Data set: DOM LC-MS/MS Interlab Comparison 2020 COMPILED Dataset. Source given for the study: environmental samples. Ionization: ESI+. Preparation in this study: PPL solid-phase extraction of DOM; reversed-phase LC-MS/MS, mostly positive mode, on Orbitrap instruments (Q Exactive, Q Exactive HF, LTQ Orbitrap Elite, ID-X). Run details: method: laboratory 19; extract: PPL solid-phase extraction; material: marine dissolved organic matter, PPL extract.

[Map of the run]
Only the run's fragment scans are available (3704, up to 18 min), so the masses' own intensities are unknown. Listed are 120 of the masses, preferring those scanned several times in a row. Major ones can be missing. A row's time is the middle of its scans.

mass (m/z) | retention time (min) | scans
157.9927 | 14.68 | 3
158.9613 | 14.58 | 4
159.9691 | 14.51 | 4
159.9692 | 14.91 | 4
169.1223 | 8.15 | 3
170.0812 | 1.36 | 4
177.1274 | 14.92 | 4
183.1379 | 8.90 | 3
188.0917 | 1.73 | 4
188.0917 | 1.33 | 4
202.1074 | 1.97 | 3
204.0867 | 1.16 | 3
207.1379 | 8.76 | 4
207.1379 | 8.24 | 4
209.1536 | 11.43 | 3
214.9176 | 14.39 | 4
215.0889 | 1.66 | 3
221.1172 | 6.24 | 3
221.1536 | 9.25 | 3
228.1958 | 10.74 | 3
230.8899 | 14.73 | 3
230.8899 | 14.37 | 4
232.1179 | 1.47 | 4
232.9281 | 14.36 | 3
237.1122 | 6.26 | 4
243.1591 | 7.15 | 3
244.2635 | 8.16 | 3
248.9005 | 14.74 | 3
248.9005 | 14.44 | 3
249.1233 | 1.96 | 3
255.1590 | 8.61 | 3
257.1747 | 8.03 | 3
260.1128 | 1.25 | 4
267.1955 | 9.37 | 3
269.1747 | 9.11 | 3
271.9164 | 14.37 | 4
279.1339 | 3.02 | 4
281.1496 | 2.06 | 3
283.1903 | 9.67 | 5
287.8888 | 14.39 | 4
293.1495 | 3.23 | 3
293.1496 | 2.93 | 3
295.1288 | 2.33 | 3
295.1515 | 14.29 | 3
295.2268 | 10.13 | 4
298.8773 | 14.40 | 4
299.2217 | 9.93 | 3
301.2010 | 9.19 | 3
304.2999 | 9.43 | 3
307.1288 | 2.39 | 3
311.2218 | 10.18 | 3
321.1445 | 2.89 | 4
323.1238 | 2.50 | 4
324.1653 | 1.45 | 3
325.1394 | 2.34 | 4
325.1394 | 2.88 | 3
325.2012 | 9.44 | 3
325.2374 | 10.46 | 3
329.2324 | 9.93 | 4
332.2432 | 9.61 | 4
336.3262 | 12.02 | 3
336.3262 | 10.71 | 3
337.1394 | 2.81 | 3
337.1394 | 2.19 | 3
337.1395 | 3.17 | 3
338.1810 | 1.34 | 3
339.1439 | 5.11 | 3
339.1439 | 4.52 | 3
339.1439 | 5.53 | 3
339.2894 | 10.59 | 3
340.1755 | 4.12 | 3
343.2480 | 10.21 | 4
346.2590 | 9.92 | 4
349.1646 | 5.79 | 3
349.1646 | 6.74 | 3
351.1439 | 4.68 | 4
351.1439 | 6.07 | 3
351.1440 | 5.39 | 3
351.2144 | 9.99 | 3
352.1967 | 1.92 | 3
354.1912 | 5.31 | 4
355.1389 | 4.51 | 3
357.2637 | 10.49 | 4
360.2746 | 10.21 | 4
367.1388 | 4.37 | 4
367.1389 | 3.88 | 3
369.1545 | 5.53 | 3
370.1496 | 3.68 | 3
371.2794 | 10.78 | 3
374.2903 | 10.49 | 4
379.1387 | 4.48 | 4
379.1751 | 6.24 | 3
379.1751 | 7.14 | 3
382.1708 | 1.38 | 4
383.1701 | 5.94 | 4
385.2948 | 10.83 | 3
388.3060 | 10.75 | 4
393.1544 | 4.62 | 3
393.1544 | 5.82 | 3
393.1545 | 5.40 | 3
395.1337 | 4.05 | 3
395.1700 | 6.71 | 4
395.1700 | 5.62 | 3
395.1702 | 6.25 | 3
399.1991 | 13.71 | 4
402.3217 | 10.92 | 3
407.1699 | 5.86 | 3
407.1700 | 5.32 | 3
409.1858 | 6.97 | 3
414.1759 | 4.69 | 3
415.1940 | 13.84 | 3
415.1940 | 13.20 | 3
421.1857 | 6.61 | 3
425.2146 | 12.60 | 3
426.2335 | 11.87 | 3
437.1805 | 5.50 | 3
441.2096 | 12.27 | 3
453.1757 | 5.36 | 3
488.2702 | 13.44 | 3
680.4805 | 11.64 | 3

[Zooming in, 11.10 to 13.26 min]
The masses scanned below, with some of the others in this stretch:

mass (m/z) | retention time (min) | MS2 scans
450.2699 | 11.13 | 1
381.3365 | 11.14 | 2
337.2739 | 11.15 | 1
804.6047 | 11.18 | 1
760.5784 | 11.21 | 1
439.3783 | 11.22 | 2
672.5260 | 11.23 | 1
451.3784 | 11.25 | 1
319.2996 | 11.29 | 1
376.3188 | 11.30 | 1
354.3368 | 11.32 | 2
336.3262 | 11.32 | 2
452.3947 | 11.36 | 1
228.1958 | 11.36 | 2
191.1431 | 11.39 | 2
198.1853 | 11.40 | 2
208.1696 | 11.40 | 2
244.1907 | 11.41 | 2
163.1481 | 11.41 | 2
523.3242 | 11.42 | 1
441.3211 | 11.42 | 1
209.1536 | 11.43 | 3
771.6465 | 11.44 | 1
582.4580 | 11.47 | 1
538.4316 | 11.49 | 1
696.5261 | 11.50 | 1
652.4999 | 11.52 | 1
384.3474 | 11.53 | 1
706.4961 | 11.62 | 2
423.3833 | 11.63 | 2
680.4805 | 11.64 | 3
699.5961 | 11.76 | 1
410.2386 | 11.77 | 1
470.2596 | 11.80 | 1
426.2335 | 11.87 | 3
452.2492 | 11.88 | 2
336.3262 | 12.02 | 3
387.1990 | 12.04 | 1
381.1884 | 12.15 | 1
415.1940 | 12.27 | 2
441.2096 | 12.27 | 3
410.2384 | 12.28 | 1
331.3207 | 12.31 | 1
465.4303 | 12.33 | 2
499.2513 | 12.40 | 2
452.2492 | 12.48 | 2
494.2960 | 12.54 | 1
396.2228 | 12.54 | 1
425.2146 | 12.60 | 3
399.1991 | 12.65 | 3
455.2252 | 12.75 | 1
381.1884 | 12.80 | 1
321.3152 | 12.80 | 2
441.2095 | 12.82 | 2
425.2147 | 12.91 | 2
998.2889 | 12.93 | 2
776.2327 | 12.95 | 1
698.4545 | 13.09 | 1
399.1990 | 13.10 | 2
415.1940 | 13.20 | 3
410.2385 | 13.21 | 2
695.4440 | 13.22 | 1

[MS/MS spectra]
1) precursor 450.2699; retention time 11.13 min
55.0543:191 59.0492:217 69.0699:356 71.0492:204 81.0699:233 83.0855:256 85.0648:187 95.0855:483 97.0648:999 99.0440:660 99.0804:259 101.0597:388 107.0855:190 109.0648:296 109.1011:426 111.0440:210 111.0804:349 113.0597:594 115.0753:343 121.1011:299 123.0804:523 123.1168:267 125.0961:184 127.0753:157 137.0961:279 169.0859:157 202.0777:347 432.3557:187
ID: C21H40NO9+; most likely C21H36O9 as [M+NH4]+. No structure assigned. Estimated probability 0.97.
Peaks:
m/z 55.0543 C4H7+
m/z 59.0492 C3H7O+
m/z 69.0699 C5H9+
m/z 71.0492 C4H7O+
m/z 81.0699 C6H9+
m/z 83.0855 C6H11+
m/z 85.0648 C5H9O+
m/z 95.0855 C7H11+
m/z 97.0648 C6H9O+
m/z 99.0440 C5H7O2+
m/z 99.0804 C6H11O+
m/z 101.0597 C5H9O2+
m/z 107.0855 C8H11+
m/z 109.0648 C7H9O+
m/z 109.1011 C8H13+
m/z 111.0440 C6H7O2+
m/z 111.0804 C7H11O+
m/z 113.0597 C6H9O2+
m/z 115.0753 C6H11O2+
m/z 123.1168 C9H15+
m/z 125.0961 C8H13O+
m/z 127.0753 C7H11O2+
m/z 137.0961 C9H13O+
m/z 169.0859 C9H13O3+

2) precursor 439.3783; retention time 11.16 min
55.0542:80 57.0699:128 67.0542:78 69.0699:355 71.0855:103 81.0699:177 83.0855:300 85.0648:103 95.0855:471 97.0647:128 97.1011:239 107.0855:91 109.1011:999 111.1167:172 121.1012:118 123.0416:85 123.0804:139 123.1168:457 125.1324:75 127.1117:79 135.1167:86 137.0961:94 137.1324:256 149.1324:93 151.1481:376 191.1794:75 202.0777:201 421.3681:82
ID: C27H51O4+; most likely C27H50O4 as [M+H]+. No structure assigned. Estimated probability 0.82.
Peaks:
m/z 55.0542 C4H7+
m/z 57.0699 C4H9+
m/z 67.0542 C5H7+
m/z 69.0699 C5H9+
m/z 71.0855 C5H11+
m/z 81.0699 C6H9+
m/z 83.0855 C6H11+
m/z 85.0648 C5H9O+
m/z 95.0855 C7H11+
m/z 97.0647 C6H9O+
m/z 97.1011 C7H13+
m/z 107.0855 C8H11+
m/z 109.1011 C8H13+
m/z 111.1167 C8H15+
m/z 123.1168 C9H15+
m/z 125.1324 C9H17+
m/z 127.1117 C8H15O+
m/z 135.1167 C10H15+
m/z 137.0961 C9H13O+
m/z 137.1324 C10H17+
m/z 149.1324 C11H17+
m/z 151.1481 C11H19+
m/z 191.1794 C14H23+
m/z 421.3681 C27H49O3+ (H2O lost)

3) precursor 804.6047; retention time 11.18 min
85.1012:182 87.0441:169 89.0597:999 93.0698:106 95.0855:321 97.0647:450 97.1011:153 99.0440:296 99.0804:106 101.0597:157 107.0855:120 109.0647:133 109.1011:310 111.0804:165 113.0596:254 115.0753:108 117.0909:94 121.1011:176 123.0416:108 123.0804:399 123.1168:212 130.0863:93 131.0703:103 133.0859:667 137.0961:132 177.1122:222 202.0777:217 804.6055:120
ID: By mass alone: 137.0961 C9H13O+, 133.0859 C6H13O3+, 131.0703 C6H11O3+, 130.0863 C6H12NO2+, 123.1168 C9H15+, 117.0909 C6H13O2+, 115.0753 C6H11O2+, 113.0596 C6H9O2+, 111.0804 C7H11O+, 109.1011 C8H13+, 109.0647 C7H9O+, 107.0855 C8H11+, 101.0597 C5H9O2+, 99.0804 C6H11O+, 99.0440 C5H7O2+, 97.1011 C7H13+, 97.0647 C6H9O+, 95.0855 C7H11+, 93.0698 C7H9+, 89.0597 C4H9O2+, 87.0441 C4H7O2+, 85.1012 C6H13+.

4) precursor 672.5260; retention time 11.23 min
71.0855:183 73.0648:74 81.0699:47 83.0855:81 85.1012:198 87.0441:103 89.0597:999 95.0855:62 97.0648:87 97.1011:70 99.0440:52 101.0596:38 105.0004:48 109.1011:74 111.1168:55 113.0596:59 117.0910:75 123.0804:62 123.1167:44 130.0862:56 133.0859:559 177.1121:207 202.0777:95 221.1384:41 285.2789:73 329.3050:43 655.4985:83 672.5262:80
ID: C34H74NO11+; most likely C34H70O11 as [M+NH4]+. No structure assigned. Estimated probability 0.96. Likely class: Organooxygen compounds.
Structure candidates for C34H70O11 [M+NH4]+, most likely first:
CCCCCCCCCCCCCCOCCOCCOCCOCCOCCOCCOCCOCCOCCOCCO (0.50)
not listed (0.50)
Peaks:
m/z 71.0855 C5H11+
m/z 73.0648 C4H9O+
m/z 81.0699 C6H9+
m/z 83.0855 C6H11+
m/z 85.1012 C6H13+
m/z 87.0441 C4H7O2+
m/z 89.0597 C4H9O2+
m/z 95.0855 C7H11+
m/z 97.0648 C6H9O+
m/z 97.1011 C7H13+
m/z 99.0440 C5H7O2+
m/z 109.1011 C8H13+
m/z 111.1168 C8H15+
m/z 113.0596 C6H9O2+
m/z 117.0910 C6H13O2+
m/z 123.1167 C9H15+
m/z 133.0859 C6H13O3+
m/z 177.1121 C8H17O4+
m/z 221.1384 C10H21O5+
m/z 285.2789 C18H37O2+
m/z 329.3050 C20H41O3+
m/z 655.4985 C34H71O11+ (NH3 lost)
m/z 672.5262 C34H74NO11+ precursor

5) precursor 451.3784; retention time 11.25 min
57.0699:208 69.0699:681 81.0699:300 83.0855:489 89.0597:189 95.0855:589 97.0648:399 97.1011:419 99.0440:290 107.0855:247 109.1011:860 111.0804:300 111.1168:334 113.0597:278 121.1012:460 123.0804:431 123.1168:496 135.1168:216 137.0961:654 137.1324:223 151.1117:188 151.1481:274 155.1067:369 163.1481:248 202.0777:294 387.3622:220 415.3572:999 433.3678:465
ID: Ion formula probably C28H51O4+. Estimated probability 0.89.
Peaks:
m/z 57.0699 C4H9+
m/z 69.0699 C5H9+
m/z 81.0699 C6H9+
m/z 83.0855 C6H11+
m/z 95.0855 C7H11+
m/z 97.0648 C6H9O+
m/z 97.1011 C7H13+
m/z 99.0440 C5H7O2+
m/z 107.0855 C8H11+
m/z 109.1011 C8H13+
m/z 111.0804 C7H11O+
m/z 111.1168 C8H15+
m/z 113.0597 C6H9O2+
m/z 123.1168 C9H15+
m/z 135.1168 C10H15+
m/z 137.0961 C9H13O+
m/z 137.1324 C10H17+
m/z 151.1117 C10H15O+
m/z 151.1481 C11H19+
m/z 155.1067 C9H15O2+
m/z 163.1481 C12H19+
m/z 387.3622 C27H47O+ (CH2O2 + H2O lost)
m/z 415.3572 C28H47O2+ (2 H2O lost)
m/z 433.3678 C28H49O3+ (H2O lost)

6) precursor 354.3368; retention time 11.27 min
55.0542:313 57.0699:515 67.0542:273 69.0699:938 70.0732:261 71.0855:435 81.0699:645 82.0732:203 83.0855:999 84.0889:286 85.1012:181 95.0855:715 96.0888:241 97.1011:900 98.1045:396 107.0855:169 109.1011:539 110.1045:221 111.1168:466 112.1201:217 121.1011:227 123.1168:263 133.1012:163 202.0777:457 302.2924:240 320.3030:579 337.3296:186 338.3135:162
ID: Ion formula probably C22H44NO2+. Estimated probability 0.87.
Peaks:
m/z 55.0542 C4H7+
m/z 57.0699 C4H9+
m/z 67.0542 C5H7+
m/z 69.0699 C5H9+
m/z 71.0855 C5H11+
m/z 81.0699 C6H9+
m/z 83.0855 C6H11+
m/z 85.1012 C6H13+
m/z 95.0855 C7H11+
m/z 97.1011 C7H13+
m/z 107.0855 C8H11+
m/z 109.1011 C8H13+
m/z 111.1168 C8H15+
m/z 123.1168 C9H15+
m/z 133.1012 C10H13+

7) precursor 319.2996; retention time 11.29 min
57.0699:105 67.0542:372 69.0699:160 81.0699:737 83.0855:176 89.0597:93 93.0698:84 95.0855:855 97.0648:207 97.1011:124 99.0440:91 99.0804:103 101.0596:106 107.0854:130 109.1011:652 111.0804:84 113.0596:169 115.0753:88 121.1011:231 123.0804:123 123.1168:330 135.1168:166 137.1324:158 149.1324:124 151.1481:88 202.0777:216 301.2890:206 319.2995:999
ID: Composition C22H39O+; not identified further. Estimated probability 1.00.
Peaks:
m/z 57.0699 C4H9+
m/z 67.0542 C5H7+
m/z 69.0699 C5H9+
m/z 81.0699 C6H9+
m/z 83.0855 C6H11+
m/z 93.0698 C7H9+
m/z 95.0855 C7H11+
m/z 97.0648 C6H9O+
m/z 97.1011 C7H13+
m/z 99.0804 C6H11O+
m/z 107.0854 C8H11+
m/z 109.1011 C8H13+
m/z 111.0804 C7H11O+
m/z 123.1168 C9H15+ (C13H24O lost)
m/z 135.1168 C10H15+ (C12H24O lost)
m/z 137.1324 C10H17+ (C12H22O lost)
m/z 149.1324 C11H17+ (C11H22O lost)
m/z 151.1481 C11H19+ (C11H20O lost)
m/z 301.2890 C22H37+ (H2O lost)
m/z 319.2995 C22H39O+ precursor

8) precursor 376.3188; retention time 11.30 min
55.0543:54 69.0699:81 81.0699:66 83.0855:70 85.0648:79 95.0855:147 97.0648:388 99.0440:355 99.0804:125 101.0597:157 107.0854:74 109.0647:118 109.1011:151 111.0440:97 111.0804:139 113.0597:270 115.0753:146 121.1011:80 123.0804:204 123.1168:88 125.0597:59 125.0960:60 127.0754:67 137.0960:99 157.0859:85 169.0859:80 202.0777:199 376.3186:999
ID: Ion formula probably C22H43NNaO2+. Another ion of the same compound would help confirm this. Estimated probability 0.84.
Peaks:
m/z 55.0543 C4H7+
m/z 69.0699 C5H9+
m/z 81.0699 C6H9+
m/z 83.0855 C6H11+
m/z 85.0648 C5H9O+
m/z 95.0855 C7H11+
m/z 97.0648 C6H9O+
m/z 99.0440 C5H7O2+
m/z 99.0804 C6H11O+
m/z 101.0597 C5H9O2+
m/z 107.0854 C8H11+
m/z 109.0647 C7H9O+
m/z 109.1011 C8H13+
m/z 111.0440 C6H7O2+
m/z 111.0804 C7H11O+
m/z 113.0597 C6H9O2+
m/z 115.0753 C6H11O2+
m/z 123.1168 C9H15+
m/z 125.0597 C7H9O2+
m/z 125.0960 C8H13O+
m/z 127.0754 C7H11O2+
m/z 137.0960 C9H13O+
m/z 376.3186 C22H43NNaO2+ precursor

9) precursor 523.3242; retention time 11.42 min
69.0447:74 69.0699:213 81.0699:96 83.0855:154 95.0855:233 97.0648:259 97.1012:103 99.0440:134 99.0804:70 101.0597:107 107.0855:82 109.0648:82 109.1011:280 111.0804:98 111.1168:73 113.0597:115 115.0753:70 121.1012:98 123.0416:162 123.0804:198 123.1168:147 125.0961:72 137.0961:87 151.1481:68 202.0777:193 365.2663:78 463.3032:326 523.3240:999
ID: Ion formula probably C27H48NaO8+. Another ion of the same compound would help confirm this. Estimated probability 0.75.
Peaks:
m/z 69.0699 C5H9+
m/z 81.0699 C6H9+
m/z 83.0855 C6H11+
m/z 95.0855 C7H11+
m/z 97.0648 C6H9O+
m/z 97.1012 C7H13+
m/z 99.0440 C5H7O2+
m/z 99.0804 C6H11O+
m/z 101.0597 C5H9O2+
m/z 107.0855 C8H11+
m/z 109.0648 C7H9O+
m/z 109.1011 C8H13+
m/z 111.0804 C7H11O+
m/z 111.1168 C8H15+
m/z 113.0597 C6H9O2+
m/z 115.0753 C6H11O2+
m/z 123.0416 C5H8NaO2+
m/z 123.1168 C9H15+
m/z 125.0961 C8H13O+
m/z 137.0961 C9H13O+
m/z 151.1481 C11H19+
m/z 365.2663 C20H38NaO4+ (C7H10O4 lost)
m/z 463.3032 C25H44NaO6+ (C2H4O2 lost)
m/z 523.3240 C27H48NaO8+ precursor

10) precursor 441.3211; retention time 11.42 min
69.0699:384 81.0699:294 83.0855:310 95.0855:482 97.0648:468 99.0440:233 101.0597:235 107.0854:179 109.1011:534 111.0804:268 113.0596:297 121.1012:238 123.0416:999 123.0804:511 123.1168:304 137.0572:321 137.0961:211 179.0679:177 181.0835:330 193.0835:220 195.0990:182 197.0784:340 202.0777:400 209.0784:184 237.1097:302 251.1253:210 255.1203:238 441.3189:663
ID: Ion formula probably C25H45O6+. Estimated probability 0.51.
Peaks:
m/z 69.0699 C5H9+
m/z 81.0699 C6H9+
m/z 83.0855 C6H11+
m/z 95.0855 C7H11+
m/z 97.0648 C6H9O+
m/z 99.0440 C5H7O2+
m/z 101.0597 C5H9O2+
m/z 107.0854 C8H11+
m/z 109.1011 C8H13+
m/z 111.0804 C7H11O+
m/z 113.0596 C6H9O2+
m/z 123.1168 C9H15+
m/z 137.0961 C9H13O+
m/z 441.3189 C25H45O6+ precursor

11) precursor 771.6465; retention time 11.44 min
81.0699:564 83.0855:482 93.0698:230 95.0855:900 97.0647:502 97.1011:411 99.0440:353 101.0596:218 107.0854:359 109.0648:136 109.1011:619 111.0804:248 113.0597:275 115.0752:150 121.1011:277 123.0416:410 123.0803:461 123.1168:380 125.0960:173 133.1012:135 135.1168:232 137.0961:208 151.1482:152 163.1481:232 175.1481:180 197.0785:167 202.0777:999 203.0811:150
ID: By mass alone: 163.1481 C12H19+, 151.1482 C11H19+, 137.0961 C9H13O+, 135.1168 C10H15+, 133.1012 C10H13+, 125.0960 C8H13O+, 123.1168 C9H15+, 115.0752 C6H11O2+, 113.0597 C6H9O2+, 111.0804 C7H11O+, 109.1011 C8H13+, 109.0648 C7H9O+, 107.0854 C8H11+, 101.0596 C5H9O2+, 99.0440 C5H7O2+, 97.1011 C7H13+, 97.0647 C6H9O+, 95.0855 C7H11+, 93.0698 C7H9+, 83.0855 C6H11+, 81.0699 C6H9+.

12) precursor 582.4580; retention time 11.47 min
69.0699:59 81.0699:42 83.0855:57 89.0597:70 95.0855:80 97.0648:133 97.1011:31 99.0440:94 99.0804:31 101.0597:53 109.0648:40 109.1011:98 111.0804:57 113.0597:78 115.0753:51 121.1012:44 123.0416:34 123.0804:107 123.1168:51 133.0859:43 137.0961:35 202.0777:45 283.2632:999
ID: Candidate ion formulas, none certain: C30H64NO9+ 0.51. If right, neutral C30H60O9, [M+NH4]+. Assuming C30H64NO9+: fragments: 283.2632 C18H35O2+, 133.0859 C6H13O3+, 123.1168 C9H15+, 115.0753 C6H11O2+, 113.0597 C6H9O2+, 111.0804 C7H11O+, 109.1011 C8H13+, 109.0648 C7H9O+, 101.0597 C5H9O2+, 99.0440 C5H7O2+, 97.0648 C6H9O+, 95.0855 C7H11+, 89.0597 C4H9O2+, 83.0855 C6H11+, 81.0699 C6H9+, 69.0699 C5H9+.

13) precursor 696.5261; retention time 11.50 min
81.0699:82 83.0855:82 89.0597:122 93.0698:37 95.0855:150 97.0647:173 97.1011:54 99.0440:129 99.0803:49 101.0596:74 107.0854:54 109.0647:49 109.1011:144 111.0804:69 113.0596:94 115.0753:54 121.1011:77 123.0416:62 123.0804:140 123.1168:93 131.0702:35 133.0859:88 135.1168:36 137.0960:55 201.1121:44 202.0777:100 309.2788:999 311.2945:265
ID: Tentatively CCCCCCCCC=CCCCCCCCC(=O)OCCOCCOCCOCCOCCOCCOCCOCCOCCO or a related isomer (C36H70O11, [M+NH4]+). Estimated probability 0.50.
Structure candidates for C36H70O11 [M+NH4]+, most likely first:
CCCCCCCCC=CCCCCCCCC(=O)OCCOCCOCCOCCOCCOCCOCCOCCOCCO (0.35)
not listed (0.65)
Peaks:
m/z 81.0699 C6H9+
m/z 83.0855 C6H11+
m/z 89.0597 C4H9O2+
m/z 95.0855 C7H11+
m/z 97.0647 C6H9O+
m/z 97.1011 C7H13+
m/z 99.0440 C5H7O2+
m/z 99.0803 C6H11O+
m/z 101.0596 C5H9O2+
m/z 107.0854 C8H11+
m/z 109.0647 C7H9O+
m/z 109.1011 C8H13+
m/z 111.0804 C7H11O+
m/z 113.0596 C6H9O2+
m/z 115.0753 C6H11O2+
m/z 123.1168 C9H15+
m/z 133.0859 C6H13O3+
m/z 137.0960 C9H13O+
m/z 201.1121 C10H17O4+
m/z 309.2788 C20H37O2+
m/z 311.2945 C20H39O2+

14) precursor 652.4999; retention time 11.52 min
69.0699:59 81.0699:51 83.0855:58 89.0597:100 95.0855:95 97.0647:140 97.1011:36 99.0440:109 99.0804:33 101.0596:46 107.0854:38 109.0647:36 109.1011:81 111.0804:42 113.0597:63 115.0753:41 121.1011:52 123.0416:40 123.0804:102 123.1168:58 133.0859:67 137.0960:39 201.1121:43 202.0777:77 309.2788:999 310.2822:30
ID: Ion formula probably C34H70NO10+. This spectrum alone may not be enough to confirm it. Estimated probability 0.66.
Structure candidates for C34H66O10 [M+NH4]+, most likely first:
CCCCCCCCC=CCCCCCCCC(=O)OCCOCCOCCOCCOCCOCCOCCOCCO (0.36)
not listed (0.64)
Peaks:
m/z 69.0699 C5H9+
m/z 81.0699 C6H9+
m/z 83.0855 C6H11+
m/z 95.0855 C7H11+
m/z 97.0647 C6H9O+
m/z 99.0440 C5H7O2+
m/z 101.0596 C5H9O2+
m/z 109.1011 C8H13+
m/z 111.0804 C7H11O+
m/z 113.0597 C6H9O2+
m/z 115.0753 C6H11O2+
m/z 123.1168 C9H15+
m/z 201.1121 C10H17O4+
m/z 309.2788 C20H37O2+

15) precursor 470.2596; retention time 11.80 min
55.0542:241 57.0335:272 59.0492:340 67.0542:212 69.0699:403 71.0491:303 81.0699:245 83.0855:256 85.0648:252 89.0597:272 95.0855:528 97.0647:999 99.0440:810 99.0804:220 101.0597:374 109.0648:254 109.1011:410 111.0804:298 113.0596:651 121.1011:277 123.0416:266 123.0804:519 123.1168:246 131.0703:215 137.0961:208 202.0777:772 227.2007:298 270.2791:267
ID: Ion formula probably C20H40NO11+. Estimated probability 0.87.
Peaks:
m/z 55.0542 C4H7+
m/z 57.0335 C3H5O+
m/z 59.0492 C3H7O+
m/z 67.0542 C5H7+
m/z 69.0699 C5H9+
m/z 71.0491 C4H7O+
m/z 81.0699 C6H9+
m/z 83.0855 C6H11+
m/z 85.0648 C5H9O+
m/z 89.0597 C4H9O2+
m/z 95.0855 C7H11+
m/z 97.0647 C6H9O+
m/z 99.0440 C5H7O2+
m/z 99.0804 C6H11O+
m/z 101.0597 C5H9O2+
m/z 109.0648 C7H9O+
m/z 109.1011 C8H13+
m/z 111.0804 C7H11O+
m/z 113.0596 C6H9O2+
m/z 123.1168 C9H15+
m/z 131.0703 C6H11O3+
m/z 137.0961 C9H13O+
m/z 227.2007 C14H27O2+
m/z 270.2791 C17H36NO+ (C3H4O10 lost)

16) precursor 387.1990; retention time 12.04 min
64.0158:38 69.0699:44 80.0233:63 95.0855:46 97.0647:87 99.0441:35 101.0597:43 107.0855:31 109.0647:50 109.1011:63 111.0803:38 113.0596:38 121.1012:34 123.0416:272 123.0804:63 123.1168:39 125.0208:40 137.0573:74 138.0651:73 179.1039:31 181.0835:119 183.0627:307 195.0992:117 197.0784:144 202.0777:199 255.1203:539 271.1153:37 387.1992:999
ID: C17H32NaO8+; most likely C17H32O8 as [M+Na]+. No structure assigned. Estimated probability 0.78.
Peaks:
m/z 69.0699 C5H9+
m/z 95.0855 C7H11+
m/z 97.0647 C6H9O+
m/z 99.0441 C5H7O2+
m/z 101.0597 C5H9O2+
m/z 107.0855 C8H11+
m/z 109.0647 C7H9O+
m/z 109.1011 C8H13+
m/z 111.0803 C7H11O+
m/z 113.0596 C6H9O2+
m/z 123.0416 C5H8NaO2+
m/z 123.1168 C9H15+
m/z 125.0208 C4H6NaO3+
m/z 137.0573 C6H10NaO2+
m/z 179.1039 C9H16NaO2+
m/z 181.0835 C8H14NaO3+
m/z 183.0627 C7H12NaO4+
m/z 195.0992 C9H16NaO3+ (C8H16O5 lost)
m/z 197.0784 C8H14NaO4+ (C9H18O4 lost)
m/z 255.1203 C11H20NaO5+ (C6H12O3 lost)
m/z 271.1153 C11H20NaO6+ (C6H12O2 lost)
m/z 387.1992 C17H32NaO8+ precursor

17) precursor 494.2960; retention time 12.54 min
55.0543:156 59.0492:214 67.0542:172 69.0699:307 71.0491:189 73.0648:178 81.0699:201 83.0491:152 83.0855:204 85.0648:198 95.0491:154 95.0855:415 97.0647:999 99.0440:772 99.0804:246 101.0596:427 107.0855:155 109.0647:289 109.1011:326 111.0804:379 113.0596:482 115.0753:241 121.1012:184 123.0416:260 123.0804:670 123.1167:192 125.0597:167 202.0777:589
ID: C23H44NO10+; most likely C23H40O10 as [M+NH4]+. No structure assigned. Estimated probability 0.82.
Peaks:
m/z 55.0543 C4H7+
m/z 59.0492 C3H7O+
m/z 67.0542 C5H7+
m/z 69.0699 C5H9+
m/z 71.0491 C4H7O+
m/z 73.0648 C4H9O+
m/z 81.0699 C6H9+
m/z 83.0491 C5H7O+
m/z 83.0855 C6H11+
m/z 85.0648 C5H9O+
m/z 95.0491 C6H7O+
m/z 95.0855 C7H11+
m/z 97.0647 C6H9O+
m/z 99.0440 C5H7O2+
m/z 99.0804 C6H11O+
m/z 101.0596 C5H9O2+
m/z 107.0855 C8H11+
m/z 109.0647 C7H9O+
m/z 109.1011 C8H13+
m/z 111.0804 C7H11O+
m/z 113.0596 C6H9O2+
m/z 115.0753 C6H11O2+
m/z 123.1167 C9H15+
m/z 125.0597 C7H9O2+

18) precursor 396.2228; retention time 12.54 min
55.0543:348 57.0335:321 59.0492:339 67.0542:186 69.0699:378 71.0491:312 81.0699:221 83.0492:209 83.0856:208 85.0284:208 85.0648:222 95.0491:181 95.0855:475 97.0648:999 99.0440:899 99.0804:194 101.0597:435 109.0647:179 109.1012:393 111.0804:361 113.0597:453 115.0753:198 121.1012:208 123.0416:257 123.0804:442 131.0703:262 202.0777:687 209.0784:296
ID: C17H34NO9+; most likely C17H30O9 as [M+NH4]+. No structure assigned. Estimated probability 0.78.
Peaks:
m/z 55.0543 C4H7+
m/z 57.0335 C3H5O+
m/z 59.0492 C3H7O+
m/z 67.0542 C5H7+
m/z 69.0699 C5H9+
m/z 71.0491 C4H7O+
m/z 81.0699 C6H9+
m/z 83.0492 C5H7O+
m/z 83.0856 C6H11+
m/z 85.0284 C4H5O2+
m/z 85.0648 C5H9O+
m/z 95.0491 C6H7O+
m/z 95.0855 C7H11+
m/z 97.0648 C6H9O+
m/z 99.0440 C5H7O2+
m/z 99.0804 C6H11O+
m/z 101.0597 C5H9O2+
m/z 109.0647 C7H9O+
m/z 109.1012 C8H13+
m/z 111.0804 C7H11O+
m/z 113.0597 C6H9O2+
m/z 115.0753 C6H11O2+
m/z 131.0703 C6H11O3+

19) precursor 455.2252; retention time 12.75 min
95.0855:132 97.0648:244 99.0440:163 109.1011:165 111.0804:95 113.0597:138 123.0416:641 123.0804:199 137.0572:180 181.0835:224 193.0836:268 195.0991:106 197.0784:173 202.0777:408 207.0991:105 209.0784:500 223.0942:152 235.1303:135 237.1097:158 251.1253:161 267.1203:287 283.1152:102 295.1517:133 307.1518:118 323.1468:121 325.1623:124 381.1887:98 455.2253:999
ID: Ion formula probably C21H36NaO9+. Estimated probability 0.69.
Peaks:
m/z 95.0855 C7H11+
m/z 97.0648 C6H9O+
m/z 99.0440 C5H7O2+
m/z 109.1011 C8H13+
m/z 111.0804 C7H11O+
m/z 113.0597 C6H9O2+
m/z 123.0416 C5H8NaO2+
m/z 137.0572 C6H10NaO2+
m/z 181.0835 C8H14NaO3+
m/z 193.0836 C9H14NaO3+
m/z 195.0991 C9H16NaO3+
m/z 197.0784 C8H14NaO4+
m/z 207.0991 C10H16NaO3+
m/z 209.0784 C9H14NaO4+
m/z 223.0942 C10H16NaO4+
m/z 235.1303 C12H20NaO3+
m/z 237.1097 C11H18NaO4+
m/z 251.1253 C12H20NaO4+
m/z 267.1203 C12H20NaO5+ (C9H16O4 lost)
m/z 283.1152 C12H20NaO6+ (C9H16O3 lost)
m/z 295.1517 C14H24NaO5+ (C7H12O4 lost)
m/z 307.1518 C15H24NaO5+ (C6H12O4 lost)
m/z 323.1468 C15H24NaO6+ (C6H12O3 lost)
m/z 325.1623 C15H26NaO6+ (C6H10O3 lost)
m/z 381.1887 C18H30NaO7+ (C3H6O2 lost)
m/z 455.2253 C21H36NaO9+ precursor

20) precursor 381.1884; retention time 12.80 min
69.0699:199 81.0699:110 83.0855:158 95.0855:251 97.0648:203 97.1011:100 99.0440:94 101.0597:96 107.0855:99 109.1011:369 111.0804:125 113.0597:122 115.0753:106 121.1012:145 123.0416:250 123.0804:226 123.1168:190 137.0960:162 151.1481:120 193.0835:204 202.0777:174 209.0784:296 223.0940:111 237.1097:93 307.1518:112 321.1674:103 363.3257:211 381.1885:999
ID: C18H30NaO7+; most likely C18H30O7 as [M+Na]+. No structure assigned. Estimated probability 0.78.
Peaks:
m/z 69.0699 C5H9+
m/z 81.0699 C6H9+
m/z 83.0855 C6H11+
m/z 95.0855 C7H11+
m/z 97.0648 C6H9O+
m/z 97.1011 C7H13+
m/z 99.0440 C5H7O2+
m/z 101.0597 C5H9O2+
m/z 107.0855 C8H11+
m/z 109.1011 C8H13+
m/z 111.0804 C7H11O+
m/z 113.0597 C6H9O2+
m/z 115.0753 C6H11O2+
m/z 123.0416 C5H8NaO2+
m/z 123.1168 C9H15+
m/z 137.0960 C9H13O+
m/z 151.1481 C11H19+
m/z 193.0835 C9H14NaO3+ (C9H16O4 lost)
m/z 209.0784 C9H14NaO4+ (C9H16O3 lost)
m/z 223.0940 C10H16NaO4+ (C8H14O3 lost)
m/z 237.1097 C11H18NaO4+ (C7H12O3 lost)
m/z 307.1518 C15H24NaO5+ (C3H6O2 lost)
m/z 321.1674 C16H26NaO5+ (C2H4O2 lost)
m/z 381.1885 C18H30NaO7+ precursor

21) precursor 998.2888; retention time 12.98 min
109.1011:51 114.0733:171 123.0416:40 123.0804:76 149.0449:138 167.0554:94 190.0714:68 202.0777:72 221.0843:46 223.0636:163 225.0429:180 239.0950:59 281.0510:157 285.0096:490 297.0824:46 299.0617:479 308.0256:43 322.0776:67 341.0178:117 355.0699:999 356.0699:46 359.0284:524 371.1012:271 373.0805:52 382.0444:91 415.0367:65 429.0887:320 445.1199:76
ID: By mass alone: 149.0449 C5H9O5+, 109.1011 C8H13+.

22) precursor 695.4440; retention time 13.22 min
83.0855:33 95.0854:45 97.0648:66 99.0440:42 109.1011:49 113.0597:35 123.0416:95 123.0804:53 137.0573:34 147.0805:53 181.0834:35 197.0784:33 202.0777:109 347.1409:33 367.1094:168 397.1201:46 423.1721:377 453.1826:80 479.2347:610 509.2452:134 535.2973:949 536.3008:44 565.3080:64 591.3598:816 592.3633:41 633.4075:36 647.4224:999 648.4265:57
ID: By mass alone: 97.0648 C6H9O+.

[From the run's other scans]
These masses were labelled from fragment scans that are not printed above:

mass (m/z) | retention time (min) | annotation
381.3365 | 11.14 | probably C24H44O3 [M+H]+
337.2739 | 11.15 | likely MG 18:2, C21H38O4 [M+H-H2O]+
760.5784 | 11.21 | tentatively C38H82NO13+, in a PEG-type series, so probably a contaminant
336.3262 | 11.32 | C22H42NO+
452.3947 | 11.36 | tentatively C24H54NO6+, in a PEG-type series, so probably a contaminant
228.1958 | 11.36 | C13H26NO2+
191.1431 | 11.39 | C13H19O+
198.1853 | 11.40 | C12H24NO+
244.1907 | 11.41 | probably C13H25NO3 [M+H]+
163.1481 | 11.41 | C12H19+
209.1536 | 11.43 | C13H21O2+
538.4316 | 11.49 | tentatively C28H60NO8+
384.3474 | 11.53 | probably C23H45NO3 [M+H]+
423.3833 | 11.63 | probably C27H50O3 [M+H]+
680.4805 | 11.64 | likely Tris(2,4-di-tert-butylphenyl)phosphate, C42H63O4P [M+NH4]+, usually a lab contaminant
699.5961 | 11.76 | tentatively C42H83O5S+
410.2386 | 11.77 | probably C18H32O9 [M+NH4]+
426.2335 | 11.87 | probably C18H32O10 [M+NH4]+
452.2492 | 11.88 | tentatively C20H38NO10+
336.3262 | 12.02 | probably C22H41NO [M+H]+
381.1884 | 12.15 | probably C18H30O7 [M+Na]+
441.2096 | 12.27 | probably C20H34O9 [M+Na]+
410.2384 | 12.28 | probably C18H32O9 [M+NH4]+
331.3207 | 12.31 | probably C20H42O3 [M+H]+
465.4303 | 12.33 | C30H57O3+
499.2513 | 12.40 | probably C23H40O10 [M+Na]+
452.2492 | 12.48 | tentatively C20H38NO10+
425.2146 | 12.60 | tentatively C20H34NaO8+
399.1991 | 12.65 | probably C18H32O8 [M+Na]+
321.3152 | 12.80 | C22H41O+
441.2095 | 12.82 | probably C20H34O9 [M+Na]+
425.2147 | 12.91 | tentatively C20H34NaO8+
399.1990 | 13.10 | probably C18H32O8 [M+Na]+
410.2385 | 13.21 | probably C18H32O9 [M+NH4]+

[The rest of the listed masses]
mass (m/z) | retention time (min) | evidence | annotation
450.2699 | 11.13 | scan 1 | probably C21H36O9 [M+NH4]+
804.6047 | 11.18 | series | probably an ethoxylated polymer, in a series 44.026 Da apart in neutral mass
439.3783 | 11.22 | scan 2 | probably C27H50O4 [M+H]+
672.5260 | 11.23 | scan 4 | probably C34H70O11 [M+NH4]+, in a PEG-type series, so probably a contaminant
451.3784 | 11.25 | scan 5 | tentatively C28H51O4+
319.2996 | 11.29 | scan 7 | C22H39O+
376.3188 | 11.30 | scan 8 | tentatively C22H43NNaO2+
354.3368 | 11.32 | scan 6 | tentatively C22H44NO2+
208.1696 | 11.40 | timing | probably [M+H-2H2O]+ of the molecule that gives 244.1907 (C13H25NO3)
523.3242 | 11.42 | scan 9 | tentatively C27H48NaO8+
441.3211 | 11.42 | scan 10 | tentatively C25H45O6+
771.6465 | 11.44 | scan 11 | not assigned
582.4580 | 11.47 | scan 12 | not assigned
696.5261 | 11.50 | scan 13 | tentatively CCCCCCCCC=CCCCCCCCC(=O)OCCOCCOCCOCCOCCOCCOCCOCCOCCO or an isomer, C36H70O11 [M+NH4]+, usually a lab contaminant
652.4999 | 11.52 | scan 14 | tentatively C34H70NO10+
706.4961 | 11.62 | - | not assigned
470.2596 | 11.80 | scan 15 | tentatively C20H40NO11+
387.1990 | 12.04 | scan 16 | probably C17H32O8 [M+Na]+
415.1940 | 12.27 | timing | probably [M+Na]+ of the molecule that gives 410.2384 (C18H32O9)
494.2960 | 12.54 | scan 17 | probably C23H40O10 [M+NH4]+
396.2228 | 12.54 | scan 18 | probably C17H30O9 [M+NH4]+
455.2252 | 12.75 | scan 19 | tentatively C21H36NaO9+
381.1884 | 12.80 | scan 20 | probably C18H30O7 [M+Na]+
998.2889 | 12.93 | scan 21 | not assigned
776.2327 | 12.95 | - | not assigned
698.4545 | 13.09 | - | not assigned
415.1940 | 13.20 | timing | probably [M+Na]+ of the molecule that gives 410.2385 (C18H32O9)
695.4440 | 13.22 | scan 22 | not assigned

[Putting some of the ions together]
- At 11.41 min, 2 masses probably come from one molecule, C13H25NO3: 244.1907 [M+H]+ and 208.1696 [M+H-2H2O]+.
- At 12.28 min, 2 masses probably come from one molecule, C18H32O9: 410.2384 [M+NH4]+ and 415.1940 [M+Na]+.
- At 13.21 min, 2 masses probably come from one molecule, C18H32O9: 410.2385 [M+NH4]+ and 415.1940 [M+Na]+.